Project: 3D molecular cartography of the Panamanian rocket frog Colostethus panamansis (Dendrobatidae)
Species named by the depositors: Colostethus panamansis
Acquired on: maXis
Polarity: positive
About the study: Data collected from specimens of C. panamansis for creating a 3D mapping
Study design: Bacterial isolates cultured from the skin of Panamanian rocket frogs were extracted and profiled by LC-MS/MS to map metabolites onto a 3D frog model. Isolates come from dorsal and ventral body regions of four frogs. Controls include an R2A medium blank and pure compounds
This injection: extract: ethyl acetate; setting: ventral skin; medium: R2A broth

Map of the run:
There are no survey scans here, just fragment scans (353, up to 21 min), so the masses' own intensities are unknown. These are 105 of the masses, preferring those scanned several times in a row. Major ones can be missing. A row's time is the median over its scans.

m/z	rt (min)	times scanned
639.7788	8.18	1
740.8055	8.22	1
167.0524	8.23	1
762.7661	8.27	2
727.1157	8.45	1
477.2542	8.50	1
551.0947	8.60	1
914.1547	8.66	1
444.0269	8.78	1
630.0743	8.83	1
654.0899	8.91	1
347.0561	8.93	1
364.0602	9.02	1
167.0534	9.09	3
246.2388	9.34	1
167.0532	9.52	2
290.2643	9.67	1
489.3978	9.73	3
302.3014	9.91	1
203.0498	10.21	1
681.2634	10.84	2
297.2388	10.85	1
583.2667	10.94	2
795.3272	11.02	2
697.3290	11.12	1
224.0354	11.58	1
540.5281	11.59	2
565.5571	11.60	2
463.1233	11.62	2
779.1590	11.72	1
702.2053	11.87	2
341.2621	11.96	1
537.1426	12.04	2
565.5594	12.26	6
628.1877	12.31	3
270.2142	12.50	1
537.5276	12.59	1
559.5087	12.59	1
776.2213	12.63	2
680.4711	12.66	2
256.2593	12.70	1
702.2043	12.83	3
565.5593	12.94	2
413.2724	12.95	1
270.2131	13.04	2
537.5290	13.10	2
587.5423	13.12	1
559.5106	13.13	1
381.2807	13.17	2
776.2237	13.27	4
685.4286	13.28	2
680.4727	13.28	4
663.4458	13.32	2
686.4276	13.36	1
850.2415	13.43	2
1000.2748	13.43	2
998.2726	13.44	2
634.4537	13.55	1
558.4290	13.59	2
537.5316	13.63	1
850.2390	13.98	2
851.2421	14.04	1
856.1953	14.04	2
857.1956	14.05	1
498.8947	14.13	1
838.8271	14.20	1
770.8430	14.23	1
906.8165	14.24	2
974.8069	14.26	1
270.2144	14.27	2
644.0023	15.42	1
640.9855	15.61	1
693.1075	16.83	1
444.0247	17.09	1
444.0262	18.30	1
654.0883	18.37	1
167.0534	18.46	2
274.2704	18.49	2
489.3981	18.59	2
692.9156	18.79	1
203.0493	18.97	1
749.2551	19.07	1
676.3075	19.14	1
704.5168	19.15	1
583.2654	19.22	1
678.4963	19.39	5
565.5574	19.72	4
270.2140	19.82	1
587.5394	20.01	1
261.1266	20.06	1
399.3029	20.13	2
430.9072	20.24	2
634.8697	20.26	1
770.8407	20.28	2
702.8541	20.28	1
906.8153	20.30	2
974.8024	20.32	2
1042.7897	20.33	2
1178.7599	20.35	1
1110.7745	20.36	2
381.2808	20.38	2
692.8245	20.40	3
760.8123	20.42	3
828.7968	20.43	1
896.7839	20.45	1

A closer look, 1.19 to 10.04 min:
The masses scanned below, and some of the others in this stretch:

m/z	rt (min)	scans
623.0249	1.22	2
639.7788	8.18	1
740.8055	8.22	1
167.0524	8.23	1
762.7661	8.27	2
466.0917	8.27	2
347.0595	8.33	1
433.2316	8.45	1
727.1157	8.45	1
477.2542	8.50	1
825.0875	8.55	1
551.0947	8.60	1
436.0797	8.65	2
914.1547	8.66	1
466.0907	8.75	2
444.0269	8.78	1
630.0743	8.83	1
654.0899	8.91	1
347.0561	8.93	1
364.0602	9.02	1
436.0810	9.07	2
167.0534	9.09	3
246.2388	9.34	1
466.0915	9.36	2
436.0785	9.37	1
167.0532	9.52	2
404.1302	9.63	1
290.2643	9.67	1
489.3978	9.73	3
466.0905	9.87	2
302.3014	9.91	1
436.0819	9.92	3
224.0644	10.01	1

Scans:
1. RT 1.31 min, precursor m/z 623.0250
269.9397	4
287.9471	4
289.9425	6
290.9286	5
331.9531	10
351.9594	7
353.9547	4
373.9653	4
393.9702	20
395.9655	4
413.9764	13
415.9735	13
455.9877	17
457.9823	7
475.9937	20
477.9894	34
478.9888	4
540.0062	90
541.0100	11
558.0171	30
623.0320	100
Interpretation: Likely inorganic or metal-containing ion.

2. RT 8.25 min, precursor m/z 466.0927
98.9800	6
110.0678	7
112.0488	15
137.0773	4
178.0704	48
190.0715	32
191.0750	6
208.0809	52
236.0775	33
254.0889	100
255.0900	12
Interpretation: Likely formula C14H20N5O11P ([M+H]+, ion C14H21N5O11P+). Likely class: Purine nucleotides.
Possible structures for C14H20N5O11P [M+H]+ (probability): O=C(O)C(CCO)Nc1nc2c(ncn2C2OC(COP(=O)(O)O)C(O)C2O)c(=O)[nH]1 0.13; CC(Nc1nc2c(ncn2C2OC(COP(=O)(O)O)C(O)C2O)c(=O)[nH]1)C(O)C(=O)O (in silico) 0.07; none of these 0.80
Annotated peaks: 112.0488 C4H6N3O+

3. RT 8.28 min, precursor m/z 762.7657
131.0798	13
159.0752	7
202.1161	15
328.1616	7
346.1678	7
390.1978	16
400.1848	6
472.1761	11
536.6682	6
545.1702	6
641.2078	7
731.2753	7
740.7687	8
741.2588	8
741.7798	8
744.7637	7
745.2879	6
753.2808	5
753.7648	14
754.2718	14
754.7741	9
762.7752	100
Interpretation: By mass alone: 131.0798 C5H11N2O2+. No formula scored well. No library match.

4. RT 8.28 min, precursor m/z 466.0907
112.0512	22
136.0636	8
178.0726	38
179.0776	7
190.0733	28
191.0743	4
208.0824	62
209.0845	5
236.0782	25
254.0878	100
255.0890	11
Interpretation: Candidate ion formulas, none certain: C19H20N3O9S+, score 0.25. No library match.

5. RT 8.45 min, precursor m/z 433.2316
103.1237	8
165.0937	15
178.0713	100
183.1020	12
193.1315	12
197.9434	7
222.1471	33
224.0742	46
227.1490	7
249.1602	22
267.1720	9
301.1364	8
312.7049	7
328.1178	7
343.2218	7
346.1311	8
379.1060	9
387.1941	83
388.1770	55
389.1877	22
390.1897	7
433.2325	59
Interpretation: Mass differences fit C2H7N to 388.1770. By mass alone: 103.1237 C5H15N2+. No formula scored well. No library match.

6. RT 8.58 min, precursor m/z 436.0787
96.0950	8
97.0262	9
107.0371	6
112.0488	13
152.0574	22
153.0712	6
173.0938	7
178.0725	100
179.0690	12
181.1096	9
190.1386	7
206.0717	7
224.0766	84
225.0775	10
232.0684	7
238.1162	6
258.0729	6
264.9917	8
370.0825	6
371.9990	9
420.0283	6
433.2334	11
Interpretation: By mass alone: 112.0488 C4H6N3O+. Candidate ion formulas, none certain: C13H18N5O10S+, score 0.13. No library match.

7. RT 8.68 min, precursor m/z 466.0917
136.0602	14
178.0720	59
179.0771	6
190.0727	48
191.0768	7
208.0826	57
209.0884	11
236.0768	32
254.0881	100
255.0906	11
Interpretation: Tentative composition C14H21N5O11P+. Likely class: Purine nucleotides.

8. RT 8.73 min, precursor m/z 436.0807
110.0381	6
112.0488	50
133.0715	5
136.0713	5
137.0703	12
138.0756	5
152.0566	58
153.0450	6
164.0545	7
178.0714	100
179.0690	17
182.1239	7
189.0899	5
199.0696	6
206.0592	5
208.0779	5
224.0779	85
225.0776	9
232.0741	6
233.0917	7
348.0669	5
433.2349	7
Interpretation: By mass alone: 112.0488 C4H6N3O+. Candidate ion formulas, none certain: C18H18N3O8S+, score 0.23. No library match.

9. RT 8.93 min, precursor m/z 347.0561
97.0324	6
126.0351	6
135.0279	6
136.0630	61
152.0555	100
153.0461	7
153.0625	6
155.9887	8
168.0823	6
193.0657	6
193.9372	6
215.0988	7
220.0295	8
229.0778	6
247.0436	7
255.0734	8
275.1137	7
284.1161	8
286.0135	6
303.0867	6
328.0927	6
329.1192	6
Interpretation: Candidate ion formulas, none certain: C12H15N2O8S+, score 0.14. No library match.

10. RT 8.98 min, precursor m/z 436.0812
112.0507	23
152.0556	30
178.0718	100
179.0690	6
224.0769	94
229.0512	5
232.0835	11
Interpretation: Candidate ion formulas, none certain: C18H18N3O8S+, score 0.28. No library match.

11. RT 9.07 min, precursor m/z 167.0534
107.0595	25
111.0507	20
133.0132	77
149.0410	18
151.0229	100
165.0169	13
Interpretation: Tentative composition C5H11O6+. This scan alone may not settle the call.
Possible structures for C5H10O6 [M+H]+ (probability): Xylonic acid, O=C(O)C(O)C(O)C(O)CO 0.25; Xylan,Birch, OC1OC(O)C(O)C(O)C1O 0.03; none of these 0.72
Annotated peaks: 133.0132 C4H5O5+; 151.0229 C4H7O6+ loss of CH4

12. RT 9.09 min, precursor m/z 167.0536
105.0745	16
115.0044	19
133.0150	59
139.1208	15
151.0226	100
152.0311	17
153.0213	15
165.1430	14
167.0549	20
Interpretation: Tentative composition C5H11O6+.
Possible structures for C5H10O6 [M+H]+ (probability): Xylonic acid, O=C(O)C(O)C(O)C(O)CO 0.20; Xylan,Birch, OC1OC(O)C(O)C(O)C1O 0.05; none of these 0.75
Annotated peaks: 115.0044 C4H3O4+; 133.0150 C4H5O5+; 151.0226 C4H7O6+ loss of CH4; 167.0549 C5H11O6+ precursor

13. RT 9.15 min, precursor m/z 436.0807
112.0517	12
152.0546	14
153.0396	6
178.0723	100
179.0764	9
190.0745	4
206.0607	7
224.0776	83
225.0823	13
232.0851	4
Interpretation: Candidate ion formulas, none certain: C18H18N3O8S+, score 0.24. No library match.

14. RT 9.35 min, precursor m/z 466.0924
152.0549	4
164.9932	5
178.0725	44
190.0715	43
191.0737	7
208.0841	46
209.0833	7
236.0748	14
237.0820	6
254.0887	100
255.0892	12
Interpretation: Likely formula C14H20N5O11P ([M+H]+, ion C14H21N5O11P+). Likely class: Purine nucleotides.
Possible structures for C14H20N5O11P [M+H]+ (probability): O=C(O)C(CCO)Nc1nc2c(ncn2C2OC(COP(=O)(O)O)C(O)C2O)c(=O)[nH]1 0.13; CC(Nc1nc2c(ncn2C2OC(COP(=O)(O)O)C(O)C2O)c(=O)[nH]1)C(O)C(=O)O (in silico) 0.07; none of these 0.80
Annotated peaks: 237.0820 C6H13N4O6+

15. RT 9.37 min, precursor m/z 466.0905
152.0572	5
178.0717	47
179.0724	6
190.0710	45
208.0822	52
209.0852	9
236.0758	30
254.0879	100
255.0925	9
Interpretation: Candidate ion formulas, none certain: C19H20N3O9S+, score 0.22. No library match.

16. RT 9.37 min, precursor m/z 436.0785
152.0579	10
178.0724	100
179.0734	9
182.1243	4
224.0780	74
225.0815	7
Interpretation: Candidate ion formulas, none certain: C12H24NO12P2+, score 0.17. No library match.

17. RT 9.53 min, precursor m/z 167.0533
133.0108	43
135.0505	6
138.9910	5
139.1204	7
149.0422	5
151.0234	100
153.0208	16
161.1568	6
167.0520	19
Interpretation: Tentative composition C5H11O6+. This scan alone may not settle the call.
Annotated peaks: 151.0234 C4H7O6+ loss of CH4

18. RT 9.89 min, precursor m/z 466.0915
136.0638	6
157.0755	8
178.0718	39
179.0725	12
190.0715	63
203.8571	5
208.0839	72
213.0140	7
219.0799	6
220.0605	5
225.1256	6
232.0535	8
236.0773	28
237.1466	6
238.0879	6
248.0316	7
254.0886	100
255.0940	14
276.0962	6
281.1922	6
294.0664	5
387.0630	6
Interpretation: Candidate ion formulas, none certain: C19H20N3O9S+, score 0.37. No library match.

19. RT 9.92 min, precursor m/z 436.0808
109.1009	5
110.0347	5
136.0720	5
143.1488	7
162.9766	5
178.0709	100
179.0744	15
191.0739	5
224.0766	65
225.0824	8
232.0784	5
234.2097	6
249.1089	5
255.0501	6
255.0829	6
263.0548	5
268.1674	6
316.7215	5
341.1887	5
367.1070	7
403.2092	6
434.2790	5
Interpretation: Candidate ion formulas, none certain: C18H18N3O8S+, score 0.15; C20H19ClNO8+, score 0.14. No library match.

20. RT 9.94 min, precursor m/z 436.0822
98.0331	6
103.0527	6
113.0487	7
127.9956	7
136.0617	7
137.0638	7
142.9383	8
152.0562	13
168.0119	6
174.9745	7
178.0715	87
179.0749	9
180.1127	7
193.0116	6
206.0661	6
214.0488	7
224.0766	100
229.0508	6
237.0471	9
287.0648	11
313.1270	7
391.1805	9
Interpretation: By mass alone: 98.0331 C3H4N3O+. No formula scored well. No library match.

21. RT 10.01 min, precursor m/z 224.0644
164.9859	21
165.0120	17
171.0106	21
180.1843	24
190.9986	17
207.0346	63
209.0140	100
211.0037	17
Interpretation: Likely metal adduct ion.

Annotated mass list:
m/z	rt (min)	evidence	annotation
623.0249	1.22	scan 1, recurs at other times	probably an inorganic or metal-containing ion (perhaps background, or a peak's tail)
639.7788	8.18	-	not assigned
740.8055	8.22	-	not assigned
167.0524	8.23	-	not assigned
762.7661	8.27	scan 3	not assigned
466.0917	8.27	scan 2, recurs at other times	probably C14H20N5O11P [M+H]+ (perhaps background, or a peak's tail)
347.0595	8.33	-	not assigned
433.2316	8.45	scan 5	not assigned
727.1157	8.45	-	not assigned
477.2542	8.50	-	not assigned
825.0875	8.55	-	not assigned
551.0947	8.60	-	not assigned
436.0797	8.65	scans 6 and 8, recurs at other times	not assigned (perhaps background, or a peak's tail)
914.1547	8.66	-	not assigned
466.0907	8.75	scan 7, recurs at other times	tentatively C14H21N5O11P+ (perhaps background, or a peak's tail)
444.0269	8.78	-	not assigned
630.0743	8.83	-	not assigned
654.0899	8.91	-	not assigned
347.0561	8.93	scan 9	not assigned
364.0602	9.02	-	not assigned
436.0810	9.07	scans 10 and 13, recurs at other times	not assigned (perhaps background, or a peak's tail)
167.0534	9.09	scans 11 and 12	tentatively C5H11O6+
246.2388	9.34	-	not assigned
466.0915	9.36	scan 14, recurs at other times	probably C14H20N5O11P [M+H]+ (perhaps background, or a peak's tail)
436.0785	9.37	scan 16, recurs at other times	not assigned (perhaps background, or a peak's tail)
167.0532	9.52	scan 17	tentatively C5H11O6+
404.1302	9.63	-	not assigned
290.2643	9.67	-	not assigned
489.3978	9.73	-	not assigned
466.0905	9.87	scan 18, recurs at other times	not assigned (perhaps background, or a peak's tail)
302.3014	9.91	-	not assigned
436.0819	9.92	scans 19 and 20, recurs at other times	not assigned (perhaps background, or a peak's tail)
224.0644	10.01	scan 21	probably a metal adduct ion